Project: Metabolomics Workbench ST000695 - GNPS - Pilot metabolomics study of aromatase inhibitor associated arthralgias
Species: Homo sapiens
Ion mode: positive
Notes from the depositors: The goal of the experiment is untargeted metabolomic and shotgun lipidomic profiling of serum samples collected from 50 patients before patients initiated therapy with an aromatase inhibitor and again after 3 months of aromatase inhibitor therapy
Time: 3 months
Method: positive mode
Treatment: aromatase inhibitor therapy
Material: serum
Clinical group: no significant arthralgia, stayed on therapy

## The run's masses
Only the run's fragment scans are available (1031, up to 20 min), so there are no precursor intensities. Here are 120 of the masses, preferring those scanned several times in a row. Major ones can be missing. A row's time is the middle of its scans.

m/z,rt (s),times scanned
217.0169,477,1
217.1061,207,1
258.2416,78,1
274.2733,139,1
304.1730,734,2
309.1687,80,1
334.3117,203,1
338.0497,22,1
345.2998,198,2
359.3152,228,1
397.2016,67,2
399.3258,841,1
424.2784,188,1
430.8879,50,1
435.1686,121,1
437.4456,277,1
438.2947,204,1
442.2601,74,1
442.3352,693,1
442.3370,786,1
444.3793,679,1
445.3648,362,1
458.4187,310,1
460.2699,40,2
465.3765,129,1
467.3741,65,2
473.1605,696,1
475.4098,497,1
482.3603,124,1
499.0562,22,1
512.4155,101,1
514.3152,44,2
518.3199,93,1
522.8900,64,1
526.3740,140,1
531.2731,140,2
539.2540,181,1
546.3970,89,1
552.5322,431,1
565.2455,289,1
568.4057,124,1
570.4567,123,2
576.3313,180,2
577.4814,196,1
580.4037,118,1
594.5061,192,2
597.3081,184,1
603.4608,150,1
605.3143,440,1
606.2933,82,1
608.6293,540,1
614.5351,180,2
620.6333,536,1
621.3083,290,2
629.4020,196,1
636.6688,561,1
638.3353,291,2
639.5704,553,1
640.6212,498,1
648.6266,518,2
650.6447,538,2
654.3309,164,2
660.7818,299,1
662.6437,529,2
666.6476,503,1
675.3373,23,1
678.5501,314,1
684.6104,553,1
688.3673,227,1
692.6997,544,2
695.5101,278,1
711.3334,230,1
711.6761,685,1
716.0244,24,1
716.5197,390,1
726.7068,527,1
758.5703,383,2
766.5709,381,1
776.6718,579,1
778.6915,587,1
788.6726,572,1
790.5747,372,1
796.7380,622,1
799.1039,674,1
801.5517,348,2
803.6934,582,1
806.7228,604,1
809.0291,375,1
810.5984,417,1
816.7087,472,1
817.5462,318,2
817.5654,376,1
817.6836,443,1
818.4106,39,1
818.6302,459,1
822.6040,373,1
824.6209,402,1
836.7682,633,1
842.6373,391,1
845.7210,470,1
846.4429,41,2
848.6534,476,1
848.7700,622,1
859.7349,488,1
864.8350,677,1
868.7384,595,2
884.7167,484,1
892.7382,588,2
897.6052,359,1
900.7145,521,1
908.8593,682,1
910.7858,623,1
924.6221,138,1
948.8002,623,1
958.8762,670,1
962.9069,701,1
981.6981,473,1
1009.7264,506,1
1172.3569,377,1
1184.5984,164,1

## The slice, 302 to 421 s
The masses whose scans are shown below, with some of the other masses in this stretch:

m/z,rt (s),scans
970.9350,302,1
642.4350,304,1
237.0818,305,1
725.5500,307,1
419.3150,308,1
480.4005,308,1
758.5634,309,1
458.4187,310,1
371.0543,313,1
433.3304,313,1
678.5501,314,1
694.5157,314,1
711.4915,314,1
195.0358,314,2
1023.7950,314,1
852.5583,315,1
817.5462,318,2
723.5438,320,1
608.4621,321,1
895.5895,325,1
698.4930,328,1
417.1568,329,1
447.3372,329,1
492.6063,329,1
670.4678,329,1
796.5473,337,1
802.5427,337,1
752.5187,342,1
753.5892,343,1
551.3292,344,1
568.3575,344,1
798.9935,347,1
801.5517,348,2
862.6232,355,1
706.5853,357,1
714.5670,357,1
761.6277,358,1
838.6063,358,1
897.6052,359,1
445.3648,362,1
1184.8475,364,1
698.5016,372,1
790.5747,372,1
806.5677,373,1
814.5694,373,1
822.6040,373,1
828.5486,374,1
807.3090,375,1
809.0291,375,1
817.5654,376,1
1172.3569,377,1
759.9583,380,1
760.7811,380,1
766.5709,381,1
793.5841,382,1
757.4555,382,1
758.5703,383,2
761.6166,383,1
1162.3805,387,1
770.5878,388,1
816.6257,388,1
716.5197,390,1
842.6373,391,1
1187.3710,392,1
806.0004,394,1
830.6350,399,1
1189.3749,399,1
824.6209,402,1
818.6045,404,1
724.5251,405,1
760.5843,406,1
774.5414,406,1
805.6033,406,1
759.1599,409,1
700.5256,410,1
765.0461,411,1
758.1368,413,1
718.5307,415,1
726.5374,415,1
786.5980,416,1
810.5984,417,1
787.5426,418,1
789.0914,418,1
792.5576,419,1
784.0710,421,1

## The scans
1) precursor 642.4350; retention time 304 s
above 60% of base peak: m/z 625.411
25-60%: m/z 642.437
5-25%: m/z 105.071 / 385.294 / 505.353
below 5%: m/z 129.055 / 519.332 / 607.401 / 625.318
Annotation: Tentative composition C38H60NO7+.
Annotated peaks: 105.071: C8H9+; 385.294: C22H41O5+; 505.353: C30H49O6+; 625.411: C38H57O7+; 642.437: C38H60NO7+ precursor
Candidates for C38H56O7 [M+NH4]+, with the chance of each: 10% CCCCCCCCCCCCCCCC(=O)OCC(O)C1OC(c2ccc(C)cc2)OC2COC(c3ccc(C)cc3)OC21 (in silico); 90% something else

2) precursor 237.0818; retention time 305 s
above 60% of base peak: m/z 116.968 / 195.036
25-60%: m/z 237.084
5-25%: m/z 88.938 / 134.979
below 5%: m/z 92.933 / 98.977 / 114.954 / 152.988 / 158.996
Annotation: Reads as inorganic or metal-containing ion.

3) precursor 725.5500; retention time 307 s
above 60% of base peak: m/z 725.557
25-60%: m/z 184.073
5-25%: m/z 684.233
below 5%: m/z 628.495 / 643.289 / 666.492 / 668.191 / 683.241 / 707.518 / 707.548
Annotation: Ion C41H78N2O6P+, likely [M+H]+ of C41H77N2O6P; structure open.
Annotated peaks: 184.073: C5H15NO4P+; 707.548: C41H76N2O5P+; 725.557: C41H78N2O6P+ precursor

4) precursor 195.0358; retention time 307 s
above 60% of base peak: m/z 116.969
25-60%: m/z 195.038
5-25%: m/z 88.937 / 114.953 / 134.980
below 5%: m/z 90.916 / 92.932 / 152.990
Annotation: Reads as inorganic or metal-containing ion.

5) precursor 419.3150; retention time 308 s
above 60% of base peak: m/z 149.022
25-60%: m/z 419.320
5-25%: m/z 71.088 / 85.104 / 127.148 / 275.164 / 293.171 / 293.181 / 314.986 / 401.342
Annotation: Tentative composition C26H43O4+. Possibly formed in the source.
Annotated peaks: 127.148: C9H19+; 149.022: C8H5O3+; 275.164: C17H23O3+; 419.320: C26H43O4+ precursor

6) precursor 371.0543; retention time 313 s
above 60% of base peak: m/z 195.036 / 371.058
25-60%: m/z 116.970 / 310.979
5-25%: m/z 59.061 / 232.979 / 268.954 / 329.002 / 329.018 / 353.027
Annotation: Reads as metal adduct ion. This scan alone may not settle the call.

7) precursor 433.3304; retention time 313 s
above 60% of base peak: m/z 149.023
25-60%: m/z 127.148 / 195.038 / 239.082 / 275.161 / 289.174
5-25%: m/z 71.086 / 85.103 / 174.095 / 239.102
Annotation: Ion C27H45O4+, likely [M+H]+ of C27H44O4; structure open.

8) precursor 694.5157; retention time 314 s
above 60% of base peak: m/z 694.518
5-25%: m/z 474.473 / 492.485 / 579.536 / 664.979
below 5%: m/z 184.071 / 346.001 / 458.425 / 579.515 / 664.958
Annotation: Tentative composition C38H73NNaO8+. This scan alone may not settle the call.

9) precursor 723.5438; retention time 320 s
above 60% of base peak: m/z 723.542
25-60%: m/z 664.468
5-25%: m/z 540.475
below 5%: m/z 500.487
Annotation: A weak lead: SM 34:2;O2, C39H77N2O6P, [M+Na]+.
Annotated peaks: 664.468: C36H68NNaO6P+; 723.542: C39H77N2NaO6P+ precursor

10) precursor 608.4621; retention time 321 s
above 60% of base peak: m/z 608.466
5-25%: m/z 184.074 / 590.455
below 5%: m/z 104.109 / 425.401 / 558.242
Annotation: A weak lead: LPC 24:0, C32H66NO7P, [M+H]+.
Annotated peaks: 184.074: C5H15NO4P+; 425.401: C27H53O3+; 590.455: C32H65NO6P+; 608.466: C32H67NO7P+ precursor

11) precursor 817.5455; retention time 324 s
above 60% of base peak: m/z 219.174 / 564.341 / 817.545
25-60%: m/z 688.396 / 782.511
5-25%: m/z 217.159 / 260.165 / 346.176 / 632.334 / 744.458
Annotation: Ion C48H73N4O7+, likely [M+NH4]+ of C48H69N3O7; structure open. Likely class: Benzene and substituted derivatives.
Annotated peaks: 217.159: C15H21O+; 219.174: C15H23O+; 260.165: C16H22NO2+; 346.176: C18H24N3O4+; 564.341: C33H46N3O5+; 632.334: C36H46N3O7+; 688.396: C40H54N3O7+; 744.458: C44H62N3O7+; 782.511: C48H68N3O6+; 817.545: C48H73N4O7+ precursor
Candidates for C48H69N3O7 [M+NH4]+, with the chance of each: 12% CC(C)(C)c1cc(Cn2c(=O)n(Cc3cc(C(C)(C)C)c(O)c(C(C)(C)C)c3)c(=O)n(C(O)c3cc(C(C)(C)C)c(O)c(C(C)(C)C)c3)c2=O)cc(C(C)(C)C)c1O (in silico); 4% CC(C)(C)c1cc(Cn2c(=O)n(Cc3cc(C(C)(C)C)c(O)c(C(C)(C)C)c3)c(=O)n(Cc3cc(C(C)(C)C)c(O)c(C(C)(C)CO)c3)c2=O)cc(C(C)(C)C)c1O (in silico); 84% something else

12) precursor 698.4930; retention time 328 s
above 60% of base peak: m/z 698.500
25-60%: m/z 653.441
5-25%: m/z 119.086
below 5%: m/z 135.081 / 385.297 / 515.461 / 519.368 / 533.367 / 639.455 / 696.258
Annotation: Precursor loses C2H7N to 653.441. Low-mass fragments fit 119.086 C9H11+. Ranked ion formulas (unconfirmed): C35H73NO10P+ 0.11. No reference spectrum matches.

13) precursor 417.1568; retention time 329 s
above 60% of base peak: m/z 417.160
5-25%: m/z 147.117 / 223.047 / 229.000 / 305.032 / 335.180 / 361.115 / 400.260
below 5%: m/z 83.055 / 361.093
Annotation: The ion is C19H31O6P2+. This scan alone may not settle the call.

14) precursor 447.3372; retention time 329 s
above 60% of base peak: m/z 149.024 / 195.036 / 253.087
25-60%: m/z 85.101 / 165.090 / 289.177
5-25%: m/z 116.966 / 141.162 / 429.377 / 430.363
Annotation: Low-mass fragments fit 85.101 C6H13+. No formula scored well. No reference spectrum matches.

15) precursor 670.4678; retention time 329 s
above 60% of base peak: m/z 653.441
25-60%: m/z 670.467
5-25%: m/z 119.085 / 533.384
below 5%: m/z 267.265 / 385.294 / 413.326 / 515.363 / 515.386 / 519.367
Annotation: Ion C40H64NO7+, likely [M+NH4]+ of C40H60O7; structure open.
Annotated peaks: 119.085: C9H11+; 519.367: C31H51O6+; 533.384: C32H53O6+; 653.441: C40H61O7+; 670.467: C40H64NO7+ precursor

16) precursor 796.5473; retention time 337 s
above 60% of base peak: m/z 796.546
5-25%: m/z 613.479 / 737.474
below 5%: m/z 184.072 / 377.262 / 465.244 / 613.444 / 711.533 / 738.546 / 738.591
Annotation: [M+Na]+ of PC 34:2;O, C42H80NO9P.
Annotated peaks: 737.474: C39H71NaO9P+; 796.546: C42H80NNaO9P+ precursor

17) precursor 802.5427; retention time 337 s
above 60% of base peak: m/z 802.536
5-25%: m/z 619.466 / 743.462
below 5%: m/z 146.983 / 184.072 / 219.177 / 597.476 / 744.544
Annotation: No formula scored well. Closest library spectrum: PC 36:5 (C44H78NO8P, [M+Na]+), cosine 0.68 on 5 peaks; too weak to name it.

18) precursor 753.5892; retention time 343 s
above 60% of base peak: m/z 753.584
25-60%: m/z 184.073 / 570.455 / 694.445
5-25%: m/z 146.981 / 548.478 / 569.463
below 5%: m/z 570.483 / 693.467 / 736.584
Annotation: Tentative composition C43H82N2O6P+.
Annotated peaks: 184.073: C5H15NO4P+; 548.478: C31H67NO4P+; 569.463: C29H66N2O6P+; 753.584: C43H82N2O6P+ precursor

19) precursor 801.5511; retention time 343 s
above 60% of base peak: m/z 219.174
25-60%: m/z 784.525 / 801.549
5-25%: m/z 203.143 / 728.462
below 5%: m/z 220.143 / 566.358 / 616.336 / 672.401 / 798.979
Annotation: Tentatively Irganox 3114, CC(C)(C)c1cc(Cn2c(=O)n(Cc3cc(C(C)(C)C)c(O)c(C(C)(C)C)c3)c(=O)n(Cc3cc(C(C)(C)C)c(O)c(C(C)(C)C)c3)c2=O)cc(C(C)(C)C)c1O (C48H69N3O6, [M+NH4]+).
Annotated peaks: 203.143: C14H19O+; 219.174: C15H23O+; 728.462: C44H62N3O6+; 784.525: C48H70N3O6+; 801.549: C48H73N4O6+ precursor
Candidates for C48H69N3O6 [M+NH4]+, with the chance of each: 66% Irganox 3114, CC(C)(C)c1cc(Cn2c(=O)n(Cc3cc(C(C)(C)C)c(O)c(C(C)(C)C)c3)c(=O)n(Cc3cc(C(C)(C)C)c(O)c(C(C)(C)C)c3)c2=O)cc(C(C)(C)C)c1O; 34% something else

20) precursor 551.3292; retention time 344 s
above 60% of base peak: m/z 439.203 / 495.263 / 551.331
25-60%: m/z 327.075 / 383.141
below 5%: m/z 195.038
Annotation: Ion C34H48O4P+, likely [M+H]+ of C34H47O4P; structure open. This scan alone may not settle the call.
Annotated peaks: 383.141: C22H24O4P+; 439.203: C26H32O4P+; 495.263: C30H40O4P+; 551.331: C34H48O4P+ precursor
Candidates for C34H47O4P [M+H]+, with the chance of each: 44% bis(2,4-ditert-butylphenyl) phenyl phosphate, CC(C)(C)c1ccc(OP(=O)(Oc2ccccc2)Oc2ccc(C(C)(C)C)cc2C(C)(C)C)c(C(C)(C)C)c1; 56% something else

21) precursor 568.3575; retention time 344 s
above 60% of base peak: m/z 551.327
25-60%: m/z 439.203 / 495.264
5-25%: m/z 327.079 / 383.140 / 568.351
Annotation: Appears at about the same time as scan 20, and the two masses fit one molecule, C34H47O4P, as [M+H]+ there and [M+NH4]+ here. That would make the ion C34H51NO4P+.
Annotated peaks: 327.079: C18H16O4P+; 383.140: C22H24O4P+; 439.203: C26H32O4P+; 495.264: C30H40O4P+; 551.327: C34H48O4P+; 568.351: C34H51NO4P+ precursor
Candidates for C34H47O4P [M+NH4]+, with the chance of each: 22% bis(2,4-ditert-butylphenyl) phenyl phosphate, CC(C)(C)c1ccc(OP(=O)(Oc2ccccc2)Oc2ccc(C(C)(C)C)cc2C(C)(C)C)c(C(C)(C)C)c1; 12% CC(C)(C)c1ccc(OP(=O)(Oc2ccc(C(C)(C)C)cc2)Oc2ccc(C(C)(C)C)cc2C(C)(C)C)cc1 (in silico); 66% something else

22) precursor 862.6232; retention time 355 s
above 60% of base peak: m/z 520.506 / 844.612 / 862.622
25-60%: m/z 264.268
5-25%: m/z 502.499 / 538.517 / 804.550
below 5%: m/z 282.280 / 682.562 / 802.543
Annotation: A weak lead: Hex2Cer 34:1;O2, C46H87NO13, [M+H]+.
Annotated peaks: 264.268: C18H34N+; 502.499: C34H64NO+; 520.506: C34H66NO2+; 538.517: C34H68NO3+; 682.562: C40H76NO7+; 804.550: C42H78NO13+; 844.612: C46H86NO12+; 862.622: C46H88NO13+ precursor

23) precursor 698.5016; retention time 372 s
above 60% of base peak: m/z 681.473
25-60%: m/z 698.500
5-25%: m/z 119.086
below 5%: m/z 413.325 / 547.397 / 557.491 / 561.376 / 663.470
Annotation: Precursor loses NH3 to 681.473. Low-mass fragments fit 119.086 C9H11+. Ranked ion formulas (unconfirmed): C42H68NO7+ 0.32; C39H72NO7S+ 0.09. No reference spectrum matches.

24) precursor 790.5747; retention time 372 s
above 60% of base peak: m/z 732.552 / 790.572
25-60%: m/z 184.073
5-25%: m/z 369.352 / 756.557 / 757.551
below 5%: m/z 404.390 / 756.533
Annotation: A weak lead: PC O-38:7, C46H80NO7P, [M+H]+. This scan alone may not settle the call.
Annotated peaks: 184.073: C5H15NO4P+; 369.352: C27H45+; 790.572: C46H81NO7P+ precursor

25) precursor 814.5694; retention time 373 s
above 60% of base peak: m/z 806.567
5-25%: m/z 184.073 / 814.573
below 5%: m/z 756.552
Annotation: Tentative composition C46H82NNaO7P+. Another ion of the same compound would help confirm this. Much of the strong signal is not assigned to this ion.

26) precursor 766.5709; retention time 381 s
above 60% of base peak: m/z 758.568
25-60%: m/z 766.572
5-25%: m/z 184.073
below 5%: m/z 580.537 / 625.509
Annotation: The ion is C44H81NO7P+. Much of the strong signal is not assigned to this ion.

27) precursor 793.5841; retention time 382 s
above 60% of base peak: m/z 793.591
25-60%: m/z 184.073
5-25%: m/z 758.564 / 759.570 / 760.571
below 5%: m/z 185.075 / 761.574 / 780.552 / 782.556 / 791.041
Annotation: Tentative composition C46H83NO7P+. The selected precursor is its M+1 isotope peak.

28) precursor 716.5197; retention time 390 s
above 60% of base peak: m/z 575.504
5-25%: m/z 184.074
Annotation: The ion is C39H75NO8P+. Likely class: Glycerophospholipids.
Annotated peaks: 184.074: C5H15NO4P+; 575.504: C37H67O4+

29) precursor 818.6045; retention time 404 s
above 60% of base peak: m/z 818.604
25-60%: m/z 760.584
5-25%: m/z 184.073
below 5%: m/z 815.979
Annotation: Ion C48H85NO7P+, likely [M+H]+ of C48H84NO7P; structure open.
Annotated peaks: 184.073: C5H15NO4P+; 818.604: C48H85NO7P+ precursor

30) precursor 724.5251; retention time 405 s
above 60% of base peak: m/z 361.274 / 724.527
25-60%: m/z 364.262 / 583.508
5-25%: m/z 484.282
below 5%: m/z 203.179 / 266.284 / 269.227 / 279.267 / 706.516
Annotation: A weak lead: PE O-36:5, C41H74NO7P, [M+H]+.
Annotated peaks: 203.179: C15H23+; 266.284: C18H36N+; 279.267: C19H35O+; 361.274: C23H37O3+; 484.282: C25H43NO6P+; 583.508: C39H67O3+; 706.516: C41H73NO6P+; 724.527: C41H75NO7P+ precursor

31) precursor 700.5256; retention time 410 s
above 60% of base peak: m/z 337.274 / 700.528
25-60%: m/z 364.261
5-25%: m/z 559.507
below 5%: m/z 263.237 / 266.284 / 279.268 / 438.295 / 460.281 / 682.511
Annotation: A weak lead: PE O-34:3, C39H74NO7P, [M+H]+.
Annotated peaks: 279.268: C19H35O+; 337.274: C21H37O3+; 460.281: C23H43NO6P+; 559.507: C37H67O3+; 700.528: C39H75NO7P+ precursor

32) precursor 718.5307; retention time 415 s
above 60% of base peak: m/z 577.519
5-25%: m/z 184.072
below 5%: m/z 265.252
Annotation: Tentative composition C39H77NO8P+.
Annotated peaks: 184.072: C5H15NO4P+; 577.519: C37H69O4+

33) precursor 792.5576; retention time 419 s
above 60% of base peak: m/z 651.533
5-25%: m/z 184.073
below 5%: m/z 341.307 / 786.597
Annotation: Tentative composition C45H79NO8P+.

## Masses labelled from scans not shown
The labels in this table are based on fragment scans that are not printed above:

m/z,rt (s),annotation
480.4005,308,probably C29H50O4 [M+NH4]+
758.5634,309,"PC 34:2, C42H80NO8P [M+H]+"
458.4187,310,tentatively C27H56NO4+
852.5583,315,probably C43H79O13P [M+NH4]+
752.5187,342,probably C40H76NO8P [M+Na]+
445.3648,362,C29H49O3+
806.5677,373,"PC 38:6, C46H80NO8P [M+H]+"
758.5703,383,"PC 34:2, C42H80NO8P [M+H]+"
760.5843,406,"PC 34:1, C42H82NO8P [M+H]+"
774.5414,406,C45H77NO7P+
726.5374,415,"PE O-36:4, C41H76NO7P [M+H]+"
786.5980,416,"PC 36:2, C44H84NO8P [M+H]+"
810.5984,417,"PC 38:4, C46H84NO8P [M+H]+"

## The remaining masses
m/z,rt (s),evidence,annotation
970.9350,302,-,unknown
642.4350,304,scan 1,tentatively C38H60NO7+
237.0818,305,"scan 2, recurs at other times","probably an inorganic or metal-containing ion (perhaps background, or a peak's tail)"
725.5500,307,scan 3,probably C41H77N2O6P [M+H]+
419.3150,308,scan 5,tentatively C26H43O4+
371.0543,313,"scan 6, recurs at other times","probably a metal adduct ion (perhaps background, or a peak's tail)"
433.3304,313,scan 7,probably C27H44O4 [M+H]+
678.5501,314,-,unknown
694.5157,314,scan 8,tentatively C38H73NNaO8+
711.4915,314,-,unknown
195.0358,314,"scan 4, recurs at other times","probably an inorganic or metal-containing ion (perhaps background, or a peak's tail)"
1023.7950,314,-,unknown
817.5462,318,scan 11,probably C48H69N3O7 [M+NH4]+
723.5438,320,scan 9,"tentatively SM 34:2;O2, C39H77N2O6P [M+Na]+"
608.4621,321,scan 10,"tentatively LPC 24:0, C32H66NO7P [M+H]+"
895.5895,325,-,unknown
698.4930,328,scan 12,unknown
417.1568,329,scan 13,probably C19H31O6P2+
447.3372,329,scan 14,unknown
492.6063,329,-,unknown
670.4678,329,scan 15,probably C40H60O7 [M+NH4]+
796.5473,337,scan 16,"PC 34:2;O, C42H80NO9P [M+Na]+"
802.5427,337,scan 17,unknown
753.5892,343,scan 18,tentatively C43H82N2O6P+
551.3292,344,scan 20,probably C34H47O4P [M+H]+
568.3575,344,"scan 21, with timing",probably [M+NH4]+ of the molecule that gives 551.3292 (C34H47O4P)
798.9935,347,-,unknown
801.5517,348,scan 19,"tentatively Irganox 3114, C48H69N3O6 [M+NH4]+, usually a lab contaminant"
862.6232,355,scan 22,"tentatively Hex2Cer 34:1;O2, C46H87NO13 [M+H]+"
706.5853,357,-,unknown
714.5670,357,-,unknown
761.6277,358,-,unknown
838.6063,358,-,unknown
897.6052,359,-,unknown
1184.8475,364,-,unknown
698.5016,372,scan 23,unknown
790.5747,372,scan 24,"tentatively PC O-38:7, C46H80NO7P [M+H]+"
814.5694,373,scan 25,tentatively C46H82NNaO7P+ (the spectrum may be mixed)
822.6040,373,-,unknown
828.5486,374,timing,probably [M+Na]+ of the molecule that gives 806.5677 (PC 38:6)
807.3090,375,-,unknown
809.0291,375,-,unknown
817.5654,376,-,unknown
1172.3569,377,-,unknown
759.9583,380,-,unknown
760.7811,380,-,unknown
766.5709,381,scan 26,probably C44H81NO7P+ (the spectrum may be mixed)
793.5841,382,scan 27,perhaps an isotope peak of C46H83NO7P+
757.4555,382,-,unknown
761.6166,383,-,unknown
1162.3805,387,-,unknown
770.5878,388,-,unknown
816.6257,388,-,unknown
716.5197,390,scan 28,C39H75NO8P+
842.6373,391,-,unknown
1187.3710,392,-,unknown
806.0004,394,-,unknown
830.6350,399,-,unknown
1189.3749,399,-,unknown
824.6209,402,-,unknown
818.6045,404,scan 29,probably C48H84NO7P [M+H]+
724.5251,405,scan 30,"tentatively PE O-36:5, C41H74NO7P [M+H]+"
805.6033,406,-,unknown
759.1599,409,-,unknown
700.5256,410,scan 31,"tentatively PE O-34:3, C39H74NO7P [M+H]+"
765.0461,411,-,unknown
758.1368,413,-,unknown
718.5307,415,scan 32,tentatively C39H77NO8P+
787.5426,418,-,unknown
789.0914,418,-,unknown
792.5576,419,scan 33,tentatively C45H79NO8P+
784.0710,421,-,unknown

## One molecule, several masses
- At 344 s, 2 masses probably come from one molecule, C34H47O4P: 551.3292 [M+H]+ and 568.3575 [M+NH4]+.
- At 373 s, 2 masses probably come from one molecule, PC 38:6 (C46H80NO8P): 806.5677 [M+H]+ and 828.5486 [M+Na]+.